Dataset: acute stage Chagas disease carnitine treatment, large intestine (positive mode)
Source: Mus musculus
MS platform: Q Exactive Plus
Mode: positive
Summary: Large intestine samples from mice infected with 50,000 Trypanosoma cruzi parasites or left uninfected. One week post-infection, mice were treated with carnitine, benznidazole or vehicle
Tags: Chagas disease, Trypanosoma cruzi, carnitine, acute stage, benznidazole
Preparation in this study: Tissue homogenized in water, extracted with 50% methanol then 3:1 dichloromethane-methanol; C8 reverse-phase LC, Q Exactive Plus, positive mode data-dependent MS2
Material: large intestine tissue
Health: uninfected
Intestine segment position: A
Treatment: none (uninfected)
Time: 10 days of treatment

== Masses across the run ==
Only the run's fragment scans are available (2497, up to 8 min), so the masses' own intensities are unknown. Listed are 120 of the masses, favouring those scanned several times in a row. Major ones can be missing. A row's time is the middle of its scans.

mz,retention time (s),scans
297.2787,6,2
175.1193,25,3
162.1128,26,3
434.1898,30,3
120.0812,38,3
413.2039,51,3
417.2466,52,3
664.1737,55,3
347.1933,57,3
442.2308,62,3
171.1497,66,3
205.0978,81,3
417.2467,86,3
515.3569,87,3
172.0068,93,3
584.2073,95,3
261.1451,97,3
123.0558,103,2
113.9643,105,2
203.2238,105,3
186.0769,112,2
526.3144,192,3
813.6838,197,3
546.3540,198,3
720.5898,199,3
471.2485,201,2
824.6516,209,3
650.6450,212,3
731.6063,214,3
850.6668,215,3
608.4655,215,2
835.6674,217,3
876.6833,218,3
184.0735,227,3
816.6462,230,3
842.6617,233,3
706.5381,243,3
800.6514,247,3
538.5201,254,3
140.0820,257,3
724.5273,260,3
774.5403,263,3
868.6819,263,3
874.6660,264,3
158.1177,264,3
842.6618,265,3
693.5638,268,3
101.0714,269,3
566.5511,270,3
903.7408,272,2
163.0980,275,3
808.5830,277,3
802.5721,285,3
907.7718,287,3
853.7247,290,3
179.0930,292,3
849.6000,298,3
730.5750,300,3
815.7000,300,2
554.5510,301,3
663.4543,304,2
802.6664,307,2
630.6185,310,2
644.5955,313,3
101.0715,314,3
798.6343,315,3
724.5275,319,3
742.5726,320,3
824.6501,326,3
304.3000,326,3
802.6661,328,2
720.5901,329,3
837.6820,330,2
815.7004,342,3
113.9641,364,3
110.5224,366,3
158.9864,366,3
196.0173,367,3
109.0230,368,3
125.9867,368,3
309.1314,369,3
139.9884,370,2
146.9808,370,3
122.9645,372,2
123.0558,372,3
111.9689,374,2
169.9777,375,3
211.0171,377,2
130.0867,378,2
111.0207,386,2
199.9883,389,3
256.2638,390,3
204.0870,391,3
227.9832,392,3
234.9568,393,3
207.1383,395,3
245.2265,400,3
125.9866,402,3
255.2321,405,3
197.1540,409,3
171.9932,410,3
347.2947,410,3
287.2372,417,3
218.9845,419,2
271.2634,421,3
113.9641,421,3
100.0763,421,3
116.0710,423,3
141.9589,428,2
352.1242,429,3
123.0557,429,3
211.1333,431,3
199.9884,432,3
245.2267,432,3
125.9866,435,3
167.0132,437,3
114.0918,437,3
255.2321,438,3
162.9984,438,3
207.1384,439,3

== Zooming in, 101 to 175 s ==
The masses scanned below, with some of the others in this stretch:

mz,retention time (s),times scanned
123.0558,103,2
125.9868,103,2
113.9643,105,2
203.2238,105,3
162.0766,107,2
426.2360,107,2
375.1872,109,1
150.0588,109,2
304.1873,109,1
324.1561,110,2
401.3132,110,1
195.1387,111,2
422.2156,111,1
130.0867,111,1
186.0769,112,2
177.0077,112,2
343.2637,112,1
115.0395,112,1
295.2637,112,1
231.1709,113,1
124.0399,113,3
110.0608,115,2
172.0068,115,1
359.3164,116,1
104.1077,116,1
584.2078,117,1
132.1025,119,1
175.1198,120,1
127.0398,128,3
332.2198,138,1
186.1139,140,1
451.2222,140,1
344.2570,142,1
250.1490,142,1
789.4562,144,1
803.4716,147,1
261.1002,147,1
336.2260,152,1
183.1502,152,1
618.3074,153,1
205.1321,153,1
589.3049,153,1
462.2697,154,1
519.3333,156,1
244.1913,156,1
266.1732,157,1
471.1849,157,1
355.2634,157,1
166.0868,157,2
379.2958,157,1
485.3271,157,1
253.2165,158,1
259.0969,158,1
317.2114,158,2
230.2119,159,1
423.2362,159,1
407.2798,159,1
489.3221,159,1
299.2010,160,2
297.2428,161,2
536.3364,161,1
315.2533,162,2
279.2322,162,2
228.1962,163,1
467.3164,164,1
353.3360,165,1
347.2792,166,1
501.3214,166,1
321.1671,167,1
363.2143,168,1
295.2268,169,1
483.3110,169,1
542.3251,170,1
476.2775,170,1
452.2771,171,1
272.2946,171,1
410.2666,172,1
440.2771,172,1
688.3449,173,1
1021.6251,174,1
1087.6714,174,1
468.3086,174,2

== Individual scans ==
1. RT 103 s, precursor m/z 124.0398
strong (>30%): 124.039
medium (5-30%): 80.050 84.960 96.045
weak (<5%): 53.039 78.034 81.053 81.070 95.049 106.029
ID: [M+H]+ of C6H5NO2; probably nicotinic acid, O=C(O)c1cccnc1 or a near isomer. Confidence 0.72. Likely class: Pyridines and derivatives.
Candidates for C6H5NO2 [M+H]+, with the chance of each:
  nicotinic acid, O=C(O)c1cccnc1: 46%
  not listed: 54%
Annotated peaks:
  m/z 53.039 C4H5+
  m/z 78.034 C5H4N+
  m/z 80.050 C5H6N+
  m/z 96.045 C5H6NO+
  m/z 106.029 C6H4NO+
  m/z 124.039 C6H6NO2+ (precursor)

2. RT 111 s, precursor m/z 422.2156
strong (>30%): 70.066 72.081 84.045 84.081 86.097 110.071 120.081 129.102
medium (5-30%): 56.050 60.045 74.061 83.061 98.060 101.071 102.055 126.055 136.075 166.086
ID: Low-mass fragments fit 120.081 C8H10N+, 110.071 C5H8N3+, 102.055 C4H8NO2+, 101.071 C4H9N2O+, 98.060 C5H8NO+, 86.097 C5H12N+, 84.081 C5H10N+, 84.045 C4H6NO+, 83.061 C4H7N2+, 74.061 C3H8NO+, 72.081 C4H10N+, 70.066 C4H8N+, 60.045 C2H6NO+, 56.050 C3H6N+.

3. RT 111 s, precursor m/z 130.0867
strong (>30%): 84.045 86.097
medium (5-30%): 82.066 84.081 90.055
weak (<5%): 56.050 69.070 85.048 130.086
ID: The ion is C6H12NO2+. Confidence 0.99.
Annotated peaks:
  m/z 56.050 C3H6N+
  m/z 69.070 C5H9+
  m/z 82.066 C5H8N+
  m/z 84.045 C4H6NO+
  m/z 84.081 C5H10N+
  m/z 86.097 C5H12N+
  m/z 90.055 C3H8NO2+
  m/z 130.086 C6H12NO2+ (precursor)

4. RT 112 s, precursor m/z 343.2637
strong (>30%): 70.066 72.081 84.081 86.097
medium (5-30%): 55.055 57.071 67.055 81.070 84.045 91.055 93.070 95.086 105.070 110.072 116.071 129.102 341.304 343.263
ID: Low-mass fragments fit 116.071 C5H10NO2+, 110.072 C5H8N3+, 105.070 C8H9+, 95.086 C7H11+, 93.070 C7H9+, 91.055 C7H7+, 86.097 C5H12N+, 84.081 C5H10N+, 84.045 C4H6NO+, 81.070 C6H9+, 72.081 C4H10N+, 70.066 C4H8N+, 67.055 C5H7+, 57.071 C4H9+, 55.055 C4H7+.

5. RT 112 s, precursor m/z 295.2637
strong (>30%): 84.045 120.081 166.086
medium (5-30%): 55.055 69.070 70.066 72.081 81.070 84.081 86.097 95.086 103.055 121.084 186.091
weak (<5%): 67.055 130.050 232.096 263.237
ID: Low-mass fragments fit 95.086 C7H11+, 86.097 C5H12N+, 84.081 C5H10N+, 84.045 C4H6NO+, 81.070 C6H9+, 72.081 C4H10N+, 70.066 C4H8N+, 69.070 C5H9+, 55.055 C4H7+.

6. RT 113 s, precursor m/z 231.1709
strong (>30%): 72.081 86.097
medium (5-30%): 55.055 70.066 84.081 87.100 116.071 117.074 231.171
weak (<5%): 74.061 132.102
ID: ValylIsoleucine, C11H22N2O3, [M+H]+, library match (level 2). SMILES CCC(C)C(NC(=O)C(N)C(C)C)C(=O)O Stereochemistry is not determined.
Annotated peaks:
  m/z 55.055 C4H7+
  m/z 70.066 C4H8N+
  m/z 72.081 C4H10N+
  m/z 74.061 C3H8NO+
  m/z 84.081 C5H10N+
  m/z 86.097 C5H12N+
  m/z 116.071 C5H10NO2+
  m/z 132.102 C6H14NO2+
  m/z 231.171 C11H23N2O3+ (precursor)

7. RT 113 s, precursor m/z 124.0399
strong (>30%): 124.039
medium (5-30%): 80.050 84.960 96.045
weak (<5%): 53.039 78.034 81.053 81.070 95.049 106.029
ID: [M+H]+ of C6H5NO2; probably nicotinic acid, O=C(O)c1cccnc1 or a near isomer. Confidence 0.72. Likely class: Pyridines and derivatives.
Candidates for C6H5NO2 [M+H]+, with the chance of each:
  nicotinic acid, O=C(O)c1cccnc1: 46%
  not listed: 54%
Annotated peaks:
  m/z 53.039 C4H5+
  m/z 78.034 C5H4N+
  m/z 80.050 C5H6N+
  m/z 96.045 C5H6NO+
  m/z 106.029 C6H4NO+
  m/z 124.039 C6H6NO2+ (precursor)

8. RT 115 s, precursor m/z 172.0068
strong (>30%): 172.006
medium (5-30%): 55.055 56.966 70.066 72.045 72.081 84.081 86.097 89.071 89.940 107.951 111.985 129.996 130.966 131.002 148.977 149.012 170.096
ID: Precursor loses C2H2O to 129.996, C2H4O2 to 111.985.

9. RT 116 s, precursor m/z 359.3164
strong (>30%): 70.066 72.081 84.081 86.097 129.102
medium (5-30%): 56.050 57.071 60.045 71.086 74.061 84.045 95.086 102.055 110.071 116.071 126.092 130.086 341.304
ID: Low-mass fragments fit 116.071 C5H10NO2+, 110.071 C5H8N3+, 102.055 C4H8NO2+, 95.086 C7H11+, 86.097 C5H12N+, 84.081 C5H10N+, 84.045 C4H6NO+, 74.061 C3H8NO+, 72.081 C4H10N+, 71.086 C5H11+, 70.066 C4H8N+, 60.045 C2H6NO+, 57.071 C4H9+, 56.050 C3H6N+.

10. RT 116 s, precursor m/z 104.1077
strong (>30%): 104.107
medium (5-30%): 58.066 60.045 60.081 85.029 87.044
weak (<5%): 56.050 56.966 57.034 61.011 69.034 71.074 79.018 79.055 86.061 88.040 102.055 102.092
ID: Tentative composition C5H14NO+. Confidence 0.83.
Annotated peaks:
  m/z 56.050 C3H6N+
  m/z 57.034 C3H5O+
  m/z 58.066 C3H8N+
  m/z 60.045 C2H6NO+
  m/z 60.081 C3H10N+
  m/z 104.107 C5H14NO+ (precursor)

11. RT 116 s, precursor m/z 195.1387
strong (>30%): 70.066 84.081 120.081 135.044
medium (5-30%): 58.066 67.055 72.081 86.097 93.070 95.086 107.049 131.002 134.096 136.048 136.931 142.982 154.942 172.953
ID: Low-mass fragments fit 120.081 C8H10N+, 107.049 C7H7O+, 95.086 C7H11+, 93.070 C7H9+, 86.097 C5H12N+, 72.081 C4H10N+, 67.055 C5H7+, 58.066 C3H8N+.

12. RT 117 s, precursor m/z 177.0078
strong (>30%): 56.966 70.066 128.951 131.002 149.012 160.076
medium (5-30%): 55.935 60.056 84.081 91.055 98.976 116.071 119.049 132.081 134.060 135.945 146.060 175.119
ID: Probably not a sample metabolite as such: iron adduct ion, FeC2H9N4O2+. A better scan would help confirm this. Confidence 0.92.

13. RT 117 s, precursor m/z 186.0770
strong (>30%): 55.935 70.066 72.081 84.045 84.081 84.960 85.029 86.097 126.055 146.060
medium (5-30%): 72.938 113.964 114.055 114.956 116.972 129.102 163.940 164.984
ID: Ion C8H12NO4+, likely [M+H]+ of C8H11NO4; structure open. Confidence 0.72.
Annotated peaks:
  m/z 70.066 C4H8N+
  m/z 72.081 C4H10N+
  m/z 84.045 C4H6NO+
  m/z 84.081 C5H10N+
  m/z 85.029 C4H5O2+
  m/z 86.097 C5H12N+
  m/z 114.055 C5H8NO2+
  m/z 126.055 C6H8NO2+

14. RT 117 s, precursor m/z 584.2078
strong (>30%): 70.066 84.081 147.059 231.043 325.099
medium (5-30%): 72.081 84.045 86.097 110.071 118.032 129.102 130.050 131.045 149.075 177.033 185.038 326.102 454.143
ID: Tentative composition C21H38N5O10S2+. Confidence 0.59.
Candidates for C21H37N5O10S2 [M+H]+, with the chance of each:
  CC(C)(CO)C(O)C(=O)NCCC(=O)NCCSSCC(NC(=O)CCC(N)C(=O)O)C(=O)NCC(=O)O (in silico): 16%
  not listed: 84%
Annotated peaks:
  m/z 70.066 C4H8N+
  m/z 72.081 C4H10N+
  m/z 84.045 C4H6NO+
  m/z 84.081 C5H10N+
  m/z 86.097 C5H12N+
  m/z 110.071 C5H8N3+
  m/z 118.032 C4H8NOS+
  m/z 129.102 C6H13N2O+
  m/z 130.050 C5H8NO3+
  m/z 131.045 C4H7N2O3+
  m/z 147.059 C5H11N2OS+
  m/z 149.075 C5H13N2OS+
  m/z 177.033 C5H9N2O3S+
  m/z 454.143 C15H28N5O7S2+

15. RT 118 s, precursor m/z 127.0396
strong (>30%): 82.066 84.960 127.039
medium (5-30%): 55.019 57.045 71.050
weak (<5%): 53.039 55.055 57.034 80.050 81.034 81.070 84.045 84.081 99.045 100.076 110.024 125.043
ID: Precursor loses CO to 99.045, CH2O2 to 81.034, C2H2O3 to 53.039. Low-mass fragments fit 99.045 C5H7O2+, 81.034 C5H5O+, 71.050 C4H7O+, 57.045 C2H5N2+, 57.034 C3H5O+, 55.055 C4H7+, 55.019 C3H3O+, 53.039 C4H5+.

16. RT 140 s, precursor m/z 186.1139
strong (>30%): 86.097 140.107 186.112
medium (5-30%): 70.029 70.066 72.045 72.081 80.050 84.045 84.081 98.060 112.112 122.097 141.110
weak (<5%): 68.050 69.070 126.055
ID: The ion is C9H16NO3+. Confidence 1.00.
Annotated peaks:
  m/z 68.050 C4H6N+
  m/z 69.070 C5H9+
  m/z 70.029 C3H4NO+
  m/z 70.066 C4H8N+
  m/z 72.045 C3H6NO+
  m/z 72.081 C4H10N+
  m/z 80.050 C5H6N+
  m/z 84.045 C4H6NO+
  m/z 84.081 C5H10N+
  m/z 86.097 C5H12N+
  m/z 98.060 C5H8NO+
  m/z 112.112 C7H14N+
  m/z 122.097 C8H12N+
  m/z 126.055 C6H8NO2+
  m/z 140.107 C8H14NO+
  m/z 186.112 C9H16NO3+ (precursor)

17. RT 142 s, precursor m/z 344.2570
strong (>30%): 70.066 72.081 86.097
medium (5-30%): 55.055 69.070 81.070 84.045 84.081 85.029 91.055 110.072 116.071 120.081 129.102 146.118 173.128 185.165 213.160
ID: Ion C17H34N3O4+, likely [M+H]+ of C17H33N3O4; structure open. Confidence 0.97.
Annotated peaks:
  m/z 55.055 C4H7+
  m/z 69.070 C5H9+
  m/z 70.066 C4H8N+
  m/z 72.081 C4H10N+
  m/z 81.070 C6H9+
  m/z 84.045 C4H6NO+
  m/z 84.081 C5H10N+
  m/z 85.029 C4H5O2+
  m/z 86.097 C5H12N+
  m/z 91.055 C7H7+
  m/z 110.072 C5H8N3+
  m/z 116.071 C5H10NO2+
  m/z 120.081 C8H10N+
  m/z 129.102 C6H13N2O+
  m/z 146.118 C7H16NO2+
  m/z 173.128 C8H17N2O2+
  m/z 185.165 C10H21N2O+
  m/z 213.160 C11H21N2O2+

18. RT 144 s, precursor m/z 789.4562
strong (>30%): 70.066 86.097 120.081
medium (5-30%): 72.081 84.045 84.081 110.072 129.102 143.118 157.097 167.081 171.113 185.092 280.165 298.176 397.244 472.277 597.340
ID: Ion C38H61N8O10+, likely [M+H]+ of C38H60N8O10; structure open. Confidence 0.96.
Annotated peaks:
  m/z 70.066 C4H8N+
  m/z 72.081 C4H10N+
  m/z 84.045 C4H6NO+
  m/z 84.081 C5H10N+
  m/z 86.097 C5H12N+
  m/z 110.072 C5H8N3+
  m/z 120.081 C8H10N+
  m/z 129.102 C6H13N2O+
  m/z 143.118 C7H15N2O+
  m/z 157.097 C7H13N2O2+
  m/z 167.081 C8H11N2O2+
  m/z 171.113 C8H15N2O2+
  m/z 185.092 C8H13N2O3+
  m/z 472.277 C21H38N5O7+

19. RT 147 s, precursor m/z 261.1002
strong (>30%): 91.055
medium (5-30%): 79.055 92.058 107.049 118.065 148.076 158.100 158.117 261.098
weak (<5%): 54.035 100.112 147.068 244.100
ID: [M+H]+ of C12H12N4O3: Benznidazole, O=C(Cn1ccnc1[N+](=O)[O-])NCc1ccccc1. Confidence 0.96. Likely class: Allyl-type 1,3-dipolar organic compounds.
Candidates for C12H12N4O3 [M+H]+, with the chance of each:
  Benznidazole, O=C(Cn1ccnc1[N+](=O)[O-])NCc1ccccc1: 96%
  not listed: 4%
Annotated peaks:
  m/z 54.035 C3H4N+
  m/z 79.055 C6H7+ from *c1ccccc1
  m/z 91.055 C7H7+ benzyl/tropylium
  m/z 107.049 C7H7O+
  m/z 118.065 C8H8N+
  m/z 148.076 C9H10NO+ from *CC(=O)NCc1ccccc1
  m/z 261.098 C12H13N4O3+ (precursor)

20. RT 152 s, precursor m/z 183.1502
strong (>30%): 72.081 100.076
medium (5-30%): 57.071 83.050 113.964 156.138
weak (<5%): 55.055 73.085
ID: The ion is C10H19N2O+. Confidence 1.00.
Annotated peaks:
  m/z 55.055 C4H7+
  m/z 57.071 C4H9+
  m/z 72.081 C4H10N+
  m/z 83.050 C5H7O+
  m/z 100.076 C5H10NO+
  m/z 156.138 C9H18NO+

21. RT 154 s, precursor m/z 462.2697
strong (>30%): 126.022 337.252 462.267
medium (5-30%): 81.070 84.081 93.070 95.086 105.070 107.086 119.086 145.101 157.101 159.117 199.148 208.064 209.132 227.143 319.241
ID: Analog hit: Taurocholic acid | CC(CCC(=O)NCCS(=O)(=O)O)C1CCC2C3C(O)CC4CC(O)CCC4(C)C3CC(O)C12C | [M+H-2H2O]+ | delta -18.0106 | -H2O. Ion formula C26H40NO4S+. The scaffold is a hypothesis.
Annotated peaks:
  m/z 81.070 C6H9+
  m/z 93.070 C7H9+
  m/z 95.086 C7H11+
  m/z 105.070 C8H9+
  m/z 107.086 C8H11+
  m/z 119.086 C9H11+
  m/z 126.022 C2H8NO3S+
  m/z 145.101 C11H13+
  m/z 157.101 C12H13+
  m/z 159.117 C12H15+
  m/z 199.148 C15H19+
  m/z 208.064 C7H14NO4S+
  m/z 209.132 C16H17+
  m/z 319.241 C24H31+
  m/z 337.252 C24H33O+
  m/z 462.267 C26H40NO4S+ (precursor)

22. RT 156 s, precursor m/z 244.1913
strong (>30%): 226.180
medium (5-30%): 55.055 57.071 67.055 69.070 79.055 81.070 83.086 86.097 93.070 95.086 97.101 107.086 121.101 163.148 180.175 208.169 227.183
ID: Ion C13H26NO3+, likely [M+H]+ of C13H25NO3; structure open. Confidence 0.94. Likely class: Fatty Acyls.
Candidates for C13H25NO3 [M+H]+, with the chance of each:
  13-amino-13-oxotridecanoic acid, NC(=O)CCCCCCCCCCCC(=O)O (in silico): 21%
  not listed: 79%
Annotated peaks:
  m/z 55.055 C4H7+
  m/z 57.071 C4H9+
  m/z 67.055 C5H7+
  m/z 69.070 C5H9+
  m/z 79.055 C6H7+
  m/z 81.070 C6H9+
  m/z 83.086 C6H11+
  m/z 86.097 C5H12N+
  m/z 93.070 C7H9+
  m/z 95.086 C7H11+
  m/z 97.101 C7H13+
  m/z 107.086 C8H11+
  m/z 121.101 C9H13+
  m/z 163.148 C12H19+
  m/z 180.175 C12H22N+
  m/z 208.169 C13H22NO+
  m/z 226.180 C13H24NO2+

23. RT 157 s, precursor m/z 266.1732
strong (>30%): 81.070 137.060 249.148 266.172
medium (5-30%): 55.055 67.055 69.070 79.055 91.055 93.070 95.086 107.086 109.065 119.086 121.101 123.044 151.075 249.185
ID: Comes out with scan 22, and together they fit one molecule, C13H25NO3, as [M+H]+ there and [M+Na]+ here. The ion is then C13H25NNaO3+.
Annotated peaks:
  m/z 55.055 C4H7+
  m/z 67.055 C5H7+
  m/z 69.070 C5H9+
  m/z 79.055 C6H7+
  m/z 81.070 C6H9+
  m/z 91.055 C7H7+
  m/z 93.070 C7H9+
  m/z 95.086 C7H11+
  m/z 107.086 C8H11+
  m/z 109.065 C7H9O+
  m/z 119.086 C9H11+
  m/z 121.101 C9H13+
  m/z 123.044 C7H7O2+
  m/z 137.060 C8H9O2+
  m/z 266.172 C13H25NNaO3+ (precursor)

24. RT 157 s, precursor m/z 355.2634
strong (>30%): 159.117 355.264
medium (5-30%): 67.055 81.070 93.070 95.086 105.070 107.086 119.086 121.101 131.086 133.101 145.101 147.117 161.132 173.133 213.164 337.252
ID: The ion is C24H35O2+. May be an in-source fragment. Confidence 1.00.
Annotated peaks:
  m/z 67.055 C5H7+
  m/z 81.070 C6H9+
  m/z 93.070 C7H9+
  m/z 95.086 C7H11+
  m/z 105.070 C8H9+
  m/z 107.086 C8H11+
  m/z 119.086 C9H11+
  m/z 121.101 C9H13+
  m/z 131.086 C10H11+
  m/z 133.101 C10H13+
  m/z 145.101 C11H13+
  m/z 147.117 C11H15+
  m/z 159.117 C12H15+
  m/z 161.132 C12H17+
  m/z 173.133 C13H17+
  m/z 213.164 C16H21+
  m/z 337.252 C24H33O+
  m/z 355.264 C24H35O2+ (precursor)

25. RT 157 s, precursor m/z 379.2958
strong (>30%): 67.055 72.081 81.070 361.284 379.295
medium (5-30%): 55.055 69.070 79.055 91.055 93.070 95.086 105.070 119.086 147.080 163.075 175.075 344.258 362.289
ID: Ion C22H39N2O3+, likely [M+H]+ of C22H38N2O3; structure open. Confidence 0.73.
Annotated peaks:
  m/z 55.055 C4H7+
  m/z 67.055 C5H7+
  m/z 69.070 C5H9+
  m/z 72.081 C4H10N+
  m/z 79.055 C6H7+
  m/z 81.070 C6H9+
  m/z 91.055 C7H7+
  m/z 93.070 C7H9+
  m/z 95.086 C7H11+
  m/z 105.070 C8H9+
  m/z 119.086 C9H11+
  m/z 147.080 C10H11O+
  m/z 163.075 C10H11O2+
  m/z 175.075 C11H11O2+
  m/z 344.258 C22H34NO2+
  m/z 361.284 C22H37N2O2+
  m/z 379.295 C22H39N2O3+ (precursor)

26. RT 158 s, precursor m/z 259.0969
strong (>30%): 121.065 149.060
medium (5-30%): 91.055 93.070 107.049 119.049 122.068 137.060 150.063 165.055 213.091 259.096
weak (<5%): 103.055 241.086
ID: [M+H]+ of C15H14O4: O-Desmethylangolensin, CC(C(=O)c1ccc(O)cc1O)c1ccc(O)cc1. Confidence 0.96. Likely class: Stilbenes.
Candidates for C15H14O4 [M+H]+, with the chance of each:
  O-Desmethylangolensin, CC(C(=O)c1ccc(O)cc1O)c1ccc(O)cc1: 96%
  not listed: 4%
Annotated peaks:
  m/z 91.055 C7H7+ benzyl/tropylium
  m/z 93.070 C7H9+
  m/z 103.055 C8H7+
  m/z 107.049 C7H7O+
  m/z 119.049 C8H7O+
  m/z 121.065 C8H9O+ from *C(C)c1ccc(O)cc1
  m/z 137.060 C8H9O2+
  m/z 149.060 C9H9O2+ from *C(=O)C(C)c1ccc(O)cc1
  m/z 165.055 C9H9O3+ from *C(C)C(=O)c1ccc(O)cc1O
  m/z 213.091 C14H13O2+
  m/z 241.086 C15H13O3+
  m/z 259.096 C15H15O4+ (precursor)

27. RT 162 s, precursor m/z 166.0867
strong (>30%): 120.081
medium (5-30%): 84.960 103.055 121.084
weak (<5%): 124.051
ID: Neutral formula C9H11NO2 ([M+H]+); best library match Phenylalanine, SMILES NC(Cc1ccccc1)C(=O)O.
Annotated peaks:
  m/z 103.055 C8H7+
  m/z 120.081 C8H10N+

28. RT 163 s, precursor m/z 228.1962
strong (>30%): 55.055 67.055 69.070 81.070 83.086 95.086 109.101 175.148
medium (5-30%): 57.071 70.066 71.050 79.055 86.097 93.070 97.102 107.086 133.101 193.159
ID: The ion is C13H26NO2+. Confidence 1.00.
Annotated peaks:
  m/z 55.055 C4H7+
  m/z 57.071 C4H9+
  m/z 67.055 C5H7+
  m/z 69.070 C5H9+
  m/z 70.066 C4H8N+
  m/z 71.050 C4H7O+
  m/z 79.055 C6H7+
  m/z 81.070 C6H9+
  m/z 83.086 C6H11+
  m/z 86.097 C5H12N+
  m/z 93.070 C7H9+
  m/z 95.086 C7H11+
  m/z 97.102 C7H13+
  m/z 107.086 C8H11+
  m/z 109.101 C8H13+
  m/z 133.101 C10H13+
  m/z 175.148 C13H19+
  m/z 193.159 C13H21O+

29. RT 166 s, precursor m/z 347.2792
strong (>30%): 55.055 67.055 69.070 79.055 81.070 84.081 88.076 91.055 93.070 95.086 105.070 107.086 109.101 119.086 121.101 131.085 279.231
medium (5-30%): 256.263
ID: Low-mass fragments fit 131.085 C10H11+, 121.101 C9H13+, 119.086 C9H11+, 109.101 C8H13+, 107.086 C8H11+, 105.070 C8H9+, 95.086 C7H11+, 93.070 C7H9+, 91.055 C7H7+, 88.076 C4H10NO+, 84.081 C5H10N+, 81.070 C6H9+, 79.055 C6H7+, 69.070 C5H9+, 67.055 C5H7+, 55.055 C4H7+.

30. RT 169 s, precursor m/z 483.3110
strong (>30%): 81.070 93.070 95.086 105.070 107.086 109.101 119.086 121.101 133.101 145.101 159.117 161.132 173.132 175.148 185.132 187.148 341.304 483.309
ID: Low-mass fragments fit 173.132 C13H17+, 161.132 C12H17+, 159.117 C12H15+, 145.101 C11H13+, 133.101 C10H13+, 121.101 C9H13+, 119.086 C9H11+, 109.101 C8H13+, 107.086 C8H11+, 105.070 C8H9+, 95.086 C7H11+, 93.070 C7H9+, 81.070 C6H9+.

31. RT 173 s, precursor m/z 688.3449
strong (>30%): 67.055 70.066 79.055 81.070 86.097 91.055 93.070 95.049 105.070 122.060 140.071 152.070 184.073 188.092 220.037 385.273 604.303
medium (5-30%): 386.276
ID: [M+H]+ of C33H54NO12P; a weak lead is CCC=CCC=CCC=CCC=CCC=CCC=CCCC(=O)OC(CO)COP(=O)(O)OCCNCC1(O)OCC(O)C(O)C1O or something close to it. Confidence 0.51.
Annotated peaks:
  m/z 67.055 C5H7+
  m/z 70.066 C4H8N+
  m/z 79.055 C6H7+
  m/z 81.070 C6H9+
  m/z 86.097 C5H12N+
  m/z 91.055 C7H7+
  m/z 93.070 C7H9+
  m/z 95.049 C6H7O+
  m/z 105.070 C8H9+
  m/z 122.060 C7H8NO+
  m/z 140.071 C7H10NO2+
  m/z 152.070 C8H10NO2+
  m/z 184.073 C5H15NO4P+
  m/z 188.092 C8H14NO4+
  m/z 220.037 C7H11NO5P+

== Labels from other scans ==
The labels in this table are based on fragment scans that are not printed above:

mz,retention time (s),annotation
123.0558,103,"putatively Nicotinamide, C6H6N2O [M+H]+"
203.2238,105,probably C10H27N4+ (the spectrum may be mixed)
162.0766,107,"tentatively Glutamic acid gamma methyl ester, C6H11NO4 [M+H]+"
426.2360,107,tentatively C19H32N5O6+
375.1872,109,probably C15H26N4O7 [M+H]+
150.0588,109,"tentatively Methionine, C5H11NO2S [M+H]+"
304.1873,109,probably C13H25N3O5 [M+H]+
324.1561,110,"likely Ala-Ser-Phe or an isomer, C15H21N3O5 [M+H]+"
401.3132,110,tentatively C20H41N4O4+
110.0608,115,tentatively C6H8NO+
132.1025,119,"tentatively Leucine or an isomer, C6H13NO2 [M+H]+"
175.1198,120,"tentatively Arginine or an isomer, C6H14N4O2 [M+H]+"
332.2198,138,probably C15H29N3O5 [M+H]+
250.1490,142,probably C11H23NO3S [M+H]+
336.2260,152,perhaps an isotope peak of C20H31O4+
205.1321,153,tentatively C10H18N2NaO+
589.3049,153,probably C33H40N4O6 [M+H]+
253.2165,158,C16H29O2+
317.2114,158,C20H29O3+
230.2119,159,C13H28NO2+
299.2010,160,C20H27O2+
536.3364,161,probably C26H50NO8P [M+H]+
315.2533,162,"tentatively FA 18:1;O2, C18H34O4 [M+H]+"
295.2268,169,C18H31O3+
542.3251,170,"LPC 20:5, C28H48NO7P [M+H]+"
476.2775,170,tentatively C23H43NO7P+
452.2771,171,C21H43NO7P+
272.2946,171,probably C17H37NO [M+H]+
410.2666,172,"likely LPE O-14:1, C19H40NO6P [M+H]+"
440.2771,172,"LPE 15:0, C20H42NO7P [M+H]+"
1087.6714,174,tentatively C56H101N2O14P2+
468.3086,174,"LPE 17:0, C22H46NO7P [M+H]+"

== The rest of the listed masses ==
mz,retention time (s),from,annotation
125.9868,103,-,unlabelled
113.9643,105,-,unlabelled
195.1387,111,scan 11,unlabelled
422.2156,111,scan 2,unlabelled
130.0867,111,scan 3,C6H12NO2+
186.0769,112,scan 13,probably C8H11NO4 [M+H]+
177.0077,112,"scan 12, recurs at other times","probably an iron adduct ion (perhaps background, or a peak's tail)"
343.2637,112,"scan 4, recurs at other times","unlabelled (perhaps background, or a peak's tail)"
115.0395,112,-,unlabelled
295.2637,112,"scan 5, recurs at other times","unlabelled (perhaps background, or a peak's tail)"
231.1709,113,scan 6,"putatively ValylIsoleucine or an isomer, C11H22N2O3 [M+H]+"
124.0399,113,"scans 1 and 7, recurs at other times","likely nicotinic acid or an isomer, C6H5NO2 [M+H]+ (perhaps background, or a peak's tail)"
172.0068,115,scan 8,unlabelled
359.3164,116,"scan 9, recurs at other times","unlabelled (perhaps background, or a peak's tail)"
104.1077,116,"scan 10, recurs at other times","tentatively C5H14NO+ (perhaps background, or a peak's tail)"
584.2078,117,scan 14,tentatively C21H38N5O10S2+
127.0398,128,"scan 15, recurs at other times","unlabelled (perhaps background, or a peak's tail)"
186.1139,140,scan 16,C9H16NO3+
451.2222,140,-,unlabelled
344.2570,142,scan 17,probably C17H33N3O4 [M+H]+
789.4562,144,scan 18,probably C38H60N8O10 [M+H]+
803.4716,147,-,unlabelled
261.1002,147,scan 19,"Benznidazole, C12H12N4O3 [M+H]+"
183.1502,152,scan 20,C10H19N2O+
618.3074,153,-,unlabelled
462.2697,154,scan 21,C26H40NO4S+
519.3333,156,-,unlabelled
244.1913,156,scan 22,probably C13H25NO3 [M+H]+
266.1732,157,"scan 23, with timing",probably [M+Na]+ of the molecule that gives 244.1913 (C13H25NO3)
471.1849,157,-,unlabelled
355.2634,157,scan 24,C24H35O2+
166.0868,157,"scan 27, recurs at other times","putatively Phenylalanine, C9H11NO2 [M+H]+ (perhaps background, or a peak's tail)"
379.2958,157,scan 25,probably C22H38N2O3 [M+H]+
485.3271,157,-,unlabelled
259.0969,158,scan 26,"O-Desmethylangolensin, C15H14O4 [M+H]+"
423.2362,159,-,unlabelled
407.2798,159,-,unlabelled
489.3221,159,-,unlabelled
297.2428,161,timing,probably [M+H-H2O]+ of the molecule that gives 315.2533 (tentatively FA 18:1;O2)
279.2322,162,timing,probably [M+H-2H2O]+ of the molecule that gives 315.2533 (tentatively FA 18:1;O2)
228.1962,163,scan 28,C13H26NO2+
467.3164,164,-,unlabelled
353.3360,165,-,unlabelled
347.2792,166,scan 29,unlabelled
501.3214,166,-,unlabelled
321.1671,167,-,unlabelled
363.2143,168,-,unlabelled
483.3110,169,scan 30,unlabelled
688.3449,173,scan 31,"tentatively CCC=CCC=CCC=CCC=CCC=CCC=CCCC(=O)OC(CO)COP(=O)(O)OCCNCC1(O)OCC(O)C(O)C1O or an isomer, C33H54NO12P [M+H]+"
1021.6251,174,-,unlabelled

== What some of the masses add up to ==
- At 156 s, 2 masses probably come from one molecule, C13H25NO3: 244.1913 [M+H]+ and 266.1732 [M+Na]+.
- At 162 s, 3 masses probably come from one molecule, tentatively FA 18:1;O2 (C18H34O4): 315.2533 [M+H]+, 297.2428 [M+H-H2O]+ and 279.2322 [M+H-2H2O]+.